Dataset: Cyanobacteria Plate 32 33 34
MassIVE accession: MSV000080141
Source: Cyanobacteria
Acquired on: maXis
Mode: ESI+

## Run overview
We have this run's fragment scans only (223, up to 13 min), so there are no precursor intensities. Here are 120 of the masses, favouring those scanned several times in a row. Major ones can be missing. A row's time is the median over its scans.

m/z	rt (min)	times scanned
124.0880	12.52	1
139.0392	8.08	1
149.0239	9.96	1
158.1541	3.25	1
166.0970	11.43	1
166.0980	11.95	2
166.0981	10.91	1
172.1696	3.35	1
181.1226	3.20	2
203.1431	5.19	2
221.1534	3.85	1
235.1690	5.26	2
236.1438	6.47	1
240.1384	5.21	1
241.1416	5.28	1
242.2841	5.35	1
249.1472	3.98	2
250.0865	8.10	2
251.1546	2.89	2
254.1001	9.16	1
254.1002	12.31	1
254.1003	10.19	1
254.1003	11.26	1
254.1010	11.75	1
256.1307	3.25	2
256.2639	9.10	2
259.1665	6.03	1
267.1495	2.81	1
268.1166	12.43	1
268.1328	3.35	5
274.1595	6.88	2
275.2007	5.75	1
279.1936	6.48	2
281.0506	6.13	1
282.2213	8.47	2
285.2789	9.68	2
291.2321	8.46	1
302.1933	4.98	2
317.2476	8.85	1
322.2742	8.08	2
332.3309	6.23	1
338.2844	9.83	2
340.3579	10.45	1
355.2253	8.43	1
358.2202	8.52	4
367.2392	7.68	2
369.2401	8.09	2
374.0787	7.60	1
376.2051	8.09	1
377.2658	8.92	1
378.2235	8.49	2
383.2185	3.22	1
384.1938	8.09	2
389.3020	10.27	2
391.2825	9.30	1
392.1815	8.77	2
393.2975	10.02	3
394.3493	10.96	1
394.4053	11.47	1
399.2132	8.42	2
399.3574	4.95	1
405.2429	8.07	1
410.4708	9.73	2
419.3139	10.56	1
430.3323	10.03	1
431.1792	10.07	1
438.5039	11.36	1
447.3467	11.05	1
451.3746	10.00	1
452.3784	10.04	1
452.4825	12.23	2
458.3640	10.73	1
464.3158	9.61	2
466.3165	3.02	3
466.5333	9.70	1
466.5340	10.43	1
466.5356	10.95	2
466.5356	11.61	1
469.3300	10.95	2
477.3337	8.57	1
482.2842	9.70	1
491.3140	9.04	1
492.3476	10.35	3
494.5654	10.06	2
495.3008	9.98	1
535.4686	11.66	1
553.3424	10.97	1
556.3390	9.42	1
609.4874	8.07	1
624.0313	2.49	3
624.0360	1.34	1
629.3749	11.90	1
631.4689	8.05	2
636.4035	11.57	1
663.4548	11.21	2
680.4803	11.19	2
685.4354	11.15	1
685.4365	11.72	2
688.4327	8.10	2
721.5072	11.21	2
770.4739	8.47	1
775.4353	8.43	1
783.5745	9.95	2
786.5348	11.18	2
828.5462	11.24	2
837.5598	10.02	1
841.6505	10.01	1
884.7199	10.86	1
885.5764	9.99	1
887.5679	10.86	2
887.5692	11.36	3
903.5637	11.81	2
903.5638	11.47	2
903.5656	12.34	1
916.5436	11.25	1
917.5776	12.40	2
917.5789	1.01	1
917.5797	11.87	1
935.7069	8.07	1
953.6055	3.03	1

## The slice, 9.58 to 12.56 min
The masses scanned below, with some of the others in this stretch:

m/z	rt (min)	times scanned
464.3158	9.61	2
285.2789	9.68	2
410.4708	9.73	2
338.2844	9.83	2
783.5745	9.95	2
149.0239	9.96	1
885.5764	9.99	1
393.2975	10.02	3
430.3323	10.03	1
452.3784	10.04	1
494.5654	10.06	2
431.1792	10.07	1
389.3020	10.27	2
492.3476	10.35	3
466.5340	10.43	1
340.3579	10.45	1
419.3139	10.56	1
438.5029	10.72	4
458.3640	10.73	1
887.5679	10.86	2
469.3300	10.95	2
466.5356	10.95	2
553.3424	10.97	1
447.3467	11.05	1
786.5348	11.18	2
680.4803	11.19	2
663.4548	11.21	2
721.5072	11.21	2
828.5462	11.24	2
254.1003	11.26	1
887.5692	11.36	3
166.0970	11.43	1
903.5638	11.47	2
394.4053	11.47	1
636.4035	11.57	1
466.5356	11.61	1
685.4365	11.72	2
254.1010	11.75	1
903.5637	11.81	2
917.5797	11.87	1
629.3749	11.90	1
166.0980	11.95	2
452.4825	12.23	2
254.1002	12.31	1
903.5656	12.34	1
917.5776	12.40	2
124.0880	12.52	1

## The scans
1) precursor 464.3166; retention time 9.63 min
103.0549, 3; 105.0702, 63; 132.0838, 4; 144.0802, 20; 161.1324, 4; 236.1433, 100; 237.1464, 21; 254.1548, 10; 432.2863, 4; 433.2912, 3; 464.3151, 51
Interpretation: By mass alone: 144.0802 C10H10N+, 105.0702 C8H9+.

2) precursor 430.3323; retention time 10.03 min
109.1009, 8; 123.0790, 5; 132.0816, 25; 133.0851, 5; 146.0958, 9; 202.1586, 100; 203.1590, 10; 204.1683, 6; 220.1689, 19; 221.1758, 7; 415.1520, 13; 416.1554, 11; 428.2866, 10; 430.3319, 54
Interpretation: Best ion formula, uncertain: C27H44NO3+. Confidence 0.74.
Peaks: 109.1009 C8H13+ | 132.0816 C9H10N+ | 146.0958 C10H12N+ | 202.1586 C14H20N+ | 220.1689 C14H22NO+ | 430.3319 C27H44NO3+ (precursor)

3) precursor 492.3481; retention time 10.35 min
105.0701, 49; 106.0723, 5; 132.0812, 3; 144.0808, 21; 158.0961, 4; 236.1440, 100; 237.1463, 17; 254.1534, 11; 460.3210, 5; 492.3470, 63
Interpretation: By mass alone: 144.0808 C10H10N+, 105.0701 C8H9+.

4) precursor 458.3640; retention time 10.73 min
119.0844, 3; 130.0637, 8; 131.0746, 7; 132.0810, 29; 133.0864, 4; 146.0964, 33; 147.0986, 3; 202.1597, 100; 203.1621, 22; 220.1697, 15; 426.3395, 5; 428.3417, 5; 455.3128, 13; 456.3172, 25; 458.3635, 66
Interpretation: Best ion formula, uncertain: C29H48NO3+. Confidence 0.55.
Peaks: 132.0810 C9H10N+ | 146.0964 C10H12N+ | 202.1597 C14H20N+ | 220.1697 C14H22NO+ | 458.3635 C29H48NO3+ (precursor)

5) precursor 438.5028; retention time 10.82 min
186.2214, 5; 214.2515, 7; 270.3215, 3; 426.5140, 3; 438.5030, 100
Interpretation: Composition C30H64N+; not identified further. Confidence 0.96.
Peaks: 186.2214 C12H28N+ | 214.2515 C14H32N+ | 438.5030 C30H64N+ (precursor)

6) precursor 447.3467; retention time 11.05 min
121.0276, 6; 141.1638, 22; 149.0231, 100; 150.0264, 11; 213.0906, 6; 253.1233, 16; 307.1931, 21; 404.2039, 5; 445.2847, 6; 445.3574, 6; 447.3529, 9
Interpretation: Ion C28H47O4+, likely [M+H]+ of C28H46O4; structure open. Confidence 0.95.
Peaks: 121.0276 C7H5O2+ | 141.1638 C10H21+ | 149.0231 C8H5O3+ | 213.0906 C14H13O2+

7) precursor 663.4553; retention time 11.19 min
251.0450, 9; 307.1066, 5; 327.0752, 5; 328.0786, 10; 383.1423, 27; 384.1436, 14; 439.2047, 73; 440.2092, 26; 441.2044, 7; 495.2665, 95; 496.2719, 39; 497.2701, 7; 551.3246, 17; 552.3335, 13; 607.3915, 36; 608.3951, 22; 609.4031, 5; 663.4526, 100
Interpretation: Tris(2,4-di-tert-butylphenyl)phosphate, C42H63O4P, [M+H]+, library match (level 2). SMILES CC(C)(C)c1ccc(OP(=O)(Oc2ccc(C(C)(C)C)cc2C(C)(C)C)Oc2ccc(C(C)(C)C)cc2C(C)(C)C)c(C(C)(C)C)c1.
Peaks: 383.1423 C22H24O4P+ | 439.2047 C26H32O4P+ | 495.2665 C30H40O4P+ | 551.3246 C34H48O4P+ | 552.3335 C34H49O4P+• | 607.3915 C38H56O4P+ (C4H8 lost) | 608.3951 C38H57O4P+• | 609.4031 C38H58O4P+ (C4H6 lost) | 663.4526 C42H64O4P+ (precursor)

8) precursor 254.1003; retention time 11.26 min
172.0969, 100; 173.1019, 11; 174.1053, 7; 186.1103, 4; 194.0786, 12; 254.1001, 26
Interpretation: Ion C10H17NNaO5+, likely [M+Na]+ of C10H17NO5; structure open. Confidence 0.91.
Peaks: 172.0969 C8H14NO3+ (C2H3NaO2 lost) | 194.0786 C8H13NNaO3+ (C2H4O2 lost) | 254.1001 C10H17NNaO5+ (precursor)
Ranked candidates for C10H17NO5 [M+Na]+: 0.42 2-[acetyl(2-acetyloxyethyl)amino]ethyl acetate, CC(=O)OCCN(CCOC(C)=O)C(C)=O | 0.04 (2-acetamido-3-acetyloxybutyl) acetate, CC(=O)NC(COC(C)=O)C(C)OC(C)=O | 0.03 CC(=O)OCC(COC(C)=O)N(C)C(C)=O (in silico) | 0.51 other

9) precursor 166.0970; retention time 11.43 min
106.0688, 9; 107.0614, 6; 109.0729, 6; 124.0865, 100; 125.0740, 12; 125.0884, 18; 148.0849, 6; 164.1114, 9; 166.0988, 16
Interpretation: Ion C8H12N3O+, likely [M+H]+ of C8H11N3O; structure open. A better scan would help confirm this. Confidence 0.84.
Peaks: 107.0614 C6H7N2+ (C2H5NO lost) | 124.0865 C6H10N3+ (C2H2O lost) | 166.0988 C8H12N3O+ (precursor)

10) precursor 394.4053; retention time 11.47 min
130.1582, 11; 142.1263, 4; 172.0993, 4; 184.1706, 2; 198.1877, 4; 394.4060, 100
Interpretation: Ion C26H52NO+, likely [M+H]+ of C26H51NO; structure open. Confidence 0.81. Class: Fatty Acyls.
Peaks: 130.1582 C8H20N+ | 184.1706 C11H22NO+ | 394.4060 C26H52NO+ (precursor)
Ranked candidates for C26H51NO [M+H]+: 0.47 N-octyloctadec-9-enamide, CCCCCCCCC=CCCCCCCCC(=O)NCCCCCCCC | 0.09 N,N-dibutyloctadec-9-enamide, CCCCCCCCC=CCCCCCCCC(=O)N(CCCC)CCCC | 0.05 N-butyldocos-13-enamide, CCCCCCCCC=CCCCCCCCCCCCC(=O)NCCCC | 0.39 other

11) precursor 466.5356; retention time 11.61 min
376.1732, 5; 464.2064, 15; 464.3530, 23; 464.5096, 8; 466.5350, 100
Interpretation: Best ion formula, uncertain: C32H68N+.

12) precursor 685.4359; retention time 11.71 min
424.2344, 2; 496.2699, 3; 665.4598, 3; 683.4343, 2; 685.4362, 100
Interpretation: Best ion formula, uncertain: C42H63NaO4P+. This ion alone may not settle the call.

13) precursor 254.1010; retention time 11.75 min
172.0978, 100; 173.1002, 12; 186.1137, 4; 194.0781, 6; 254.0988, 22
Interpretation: Ion C10H17NNaO5+, likely [M+Na]+ of C10H17NO5; structure open. Confidence 0.91.
Peaks: 172.0978 C8H14NO3+ (C2H3NaO2 lost) | 194.0781 C8H13NNaO3+ (C2H4O2 lost) | 254.0988 C10H17NNaO5+ (precursor)
Ranked candidates for C10H17NO5 [M+Na]+: 0.42 2-[acetyl(2-acetyloxyethyl)amino]ethyl acetate, CC(=O)OCCN(CCOC(C)=O)C(C)=O | 0.04 (2-acetamido-3-acetyloxybutyl) acetate, CC(=O)NC(COC(C)=O)C(C)OC(C)=O | 0.03 CC(=O)OCC(COC(C)=O)N(C)C(C)=O (in silico) | 0.51 other

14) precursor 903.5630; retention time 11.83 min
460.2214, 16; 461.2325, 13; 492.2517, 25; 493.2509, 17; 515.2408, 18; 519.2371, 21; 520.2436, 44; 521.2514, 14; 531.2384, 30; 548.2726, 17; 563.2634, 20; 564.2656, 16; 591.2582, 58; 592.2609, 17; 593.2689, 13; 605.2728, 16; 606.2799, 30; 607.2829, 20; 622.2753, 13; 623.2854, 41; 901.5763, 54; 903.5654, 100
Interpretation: Best ion formula, uncertain: C55H75N4O7+. A better scan would help confirm this. Confidence 0.74.
Peaks: 460.2214 C27H30N3O4+ | 520.2436 C29H34N3O6+ | 548.2726 C31H38N3O6+ | 563.2634 C34H35N4O4+ | 591.2582 C35H35N4O5+ | 605.2728 C36H37N4O5+ | 606.2799 C36H38N4O5+• | 607.2829 C37H39N2O6+ | 622.2753 C38H40NO7+ | 623.2854 C36H39N4O6+ | 903.5654 C55H75N4O7+ (precursor)

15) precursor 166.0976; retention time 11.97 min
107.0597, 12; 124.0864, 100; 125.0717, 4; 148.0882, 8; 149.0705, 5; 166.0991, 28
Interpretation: Best ion formula, uncertain: C8H12N3O+. Confidence 0.65.
Peaks: 107.0597 C6H7N2+ (C2H5NO lost) | 124.0864 C6H10N3+ (C2H2O lost) | 125.0717 C6H9N2O+ (C2H3N lost) | 149.0705 C8H9N2O+ (NH3 lost) | 166.0991 C8H12N3O+ (precursor)
Ranked candidates for C8H11N3O [M+H]+: 0.07 N-(4,6-dimethylpyrimidin-2-yl)acetamide, CC(=O)Nc1nc(C)cc(C)n1 | 0.06 N-(2,4-diaminophenyl)acetamide, CC(=O)Nc1ccc(N)cc1N | 0.87 other

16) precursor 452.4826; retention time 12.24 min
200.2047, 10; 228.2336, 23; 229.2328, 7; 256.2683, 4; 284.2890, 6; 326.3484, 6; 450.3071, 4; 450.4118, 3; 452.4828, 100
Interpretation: [M+H]+ of C30H61NO; a weak lead is N-hexadecyltetradecanamide, CCCCCCCCCCCCCCCCNC(=O)CCCCCCCCCCCCC or something close to it.

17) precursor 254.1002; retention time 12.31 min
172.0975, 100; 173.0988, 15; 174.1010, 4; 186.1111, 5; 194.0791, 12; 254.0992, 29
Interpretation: Ion C10H17NNaO5+, likely [M+Na]+ of C10H17NO5; structure open. Confidence 0.91. Class: Carboxylic acids and derivatives.
Peaks: 172.0975 C8H14NO3+ (C2H3NaO2 lost) | 194.0791 C8H13NNaO3+ (C2H4O2 lost) | 254.0992 C10H17NNaO5+ (precursor)
Ranked candidates for C10H17NO5 [M+Na]+: 0.42 2-[acetyl(2-acetyloxyethyl)amino]ethyl acetate, CC(=O)OCCN(CCOC(C)=O)C(C)=O | 0.04 (2-acetamido-3-acetyloxybutyl) acetate, CC(=O)NC(COC(C)=O)C(C)OC(C)=O | 0.03 CC(=O)OCC(COC(C)=O)N(C)C(C)=O (in silico) | 0.51 other

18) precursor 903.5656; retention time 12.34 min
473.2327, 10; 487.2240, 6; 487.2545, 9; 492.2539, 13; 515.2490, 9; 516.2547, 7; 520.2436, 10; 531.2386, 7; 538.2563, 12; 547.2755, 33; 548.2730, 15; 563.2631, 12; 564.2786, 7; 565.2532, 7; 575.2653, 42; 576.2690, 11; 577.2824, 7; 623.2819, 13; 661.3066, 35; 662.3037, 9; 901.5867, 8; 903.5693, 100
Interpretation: Best ion formula, uncertain: C55H75N4O7+. A better scan would help confirm this. Confidence 0.75.
Peaks: 487.2545 C25H35N4O6+ | 492.2539 C33H34NO3+ | 515.2490 C26H35N4O7+ | 516.2547 C35H34NO3+ | 520.2436 C29H34N3O6+ | 548.2730 C31H38N3O6+ | 563.2631 C34H35N4O4+ | 565.2532 C34H35N3O5+• | 575.2653 C35H35N4O4+ | 577.2824 C35H37N4O4+ | 623.2819 C36H39N4O6+ | 661.3066 C41H43NO7+• | 903.5693 C55H75N4O7+ (precursor)
Ranked candidates for C55H74N4O7 [M+H]+: 0.14 C=Cc1c(C)c2cc3nc(c4c5nc(cc6[nH]c(cc1[nH]2)c(C)c6CC)C(C)=C5C(=O)OC4(O)C(=O)OC)C(CCC(=O)OCC=C(C)CCCC(C)CCCC(C)CCCC(C)C)C3C | 0.86 other

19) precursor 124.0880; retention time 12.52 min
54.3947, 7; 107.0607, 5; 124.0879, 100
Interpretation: Best ion formula, uncertain: C6H10N3+. A better scan would help confirm this.

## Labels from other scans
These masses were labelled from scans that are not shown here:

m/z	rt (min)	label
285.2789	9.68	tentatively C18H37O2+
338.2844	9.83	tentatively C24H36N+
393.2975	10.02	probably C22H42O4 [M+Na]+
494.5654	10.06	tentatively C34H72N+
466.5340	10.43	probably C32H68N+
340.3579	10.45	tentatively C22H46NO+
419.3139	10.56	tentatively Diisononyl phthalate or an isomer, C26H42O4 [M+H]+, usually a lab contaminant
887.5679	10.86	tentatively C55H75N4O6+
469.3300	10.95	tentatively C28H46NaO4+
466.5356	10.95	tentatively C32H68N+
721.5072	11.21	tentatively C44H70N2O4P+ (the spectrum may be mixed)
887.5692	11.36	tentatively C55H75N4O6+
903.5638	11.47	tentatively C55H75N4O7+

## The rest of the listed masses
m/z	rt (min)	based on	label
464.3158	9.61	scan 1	unknown
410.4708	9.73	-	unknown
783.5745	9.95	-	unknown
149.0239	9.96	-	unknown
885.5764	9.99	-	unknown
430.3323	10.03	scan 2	tentatively C27H44NO3+
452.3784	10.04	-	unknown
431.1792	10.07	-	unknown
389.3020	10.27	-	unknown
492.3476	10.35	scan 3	unknown
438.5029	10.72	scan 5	C30H64N+
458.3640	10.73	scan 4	tentatively C29H48NO3+
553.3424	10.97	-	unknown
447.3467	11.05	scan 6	probably C28H46O4 [M+H]+
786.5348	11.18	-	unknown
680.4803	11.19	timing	probably [M+NH4]+ of the molecule that gives 663.4548 (putatively Tris(2,4-di-tert-butylphenyl)phosphate), usually a lab contaminant
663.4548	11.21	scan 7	putatively Tris(2,4-di-tert-butylphenyl)phosphate, C42H63O4P [M+H]+, usually a lab contaminant
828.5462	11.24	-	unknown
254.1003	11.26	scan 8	probably C10H17NO5 [M+Na]+
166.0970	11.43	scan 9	probably C8H11N3O [M+H]+
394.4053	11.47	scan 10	probably C26H51NO [M+H]+
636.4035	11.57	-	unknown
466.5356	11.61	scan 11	tentatively C32H68N+
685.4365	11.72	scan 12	tentatively C42H63NaO4P+
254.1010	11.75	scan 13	probably C10H17NO5 [M+Na]+
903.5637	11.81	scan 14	tentatively C55H75N4O7+
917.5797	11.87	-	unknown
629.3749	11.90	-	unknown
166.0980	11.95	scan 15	tentatively C8H12N3O+
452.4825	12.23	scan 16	tentatively N-hexadecyltetradecanamide or an isomer, C30H61NO [M+H]+
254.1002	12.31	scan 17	probably C10H17NO5 [M+Na]+
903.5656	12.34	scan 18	tentatively C55H75N4O7+
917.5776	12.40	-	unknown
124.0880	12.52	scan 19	tentatively C6H10N3+

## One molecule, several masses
- At 11.21 min, 2 masses probably come from one molecule, putatively Tris(2,4-di-tert-butylphenyl)phosphate (C42H63O4P), usually a lab contaminant: 663.4548 [M+H]+ and 680.4803 [M+NH4]+.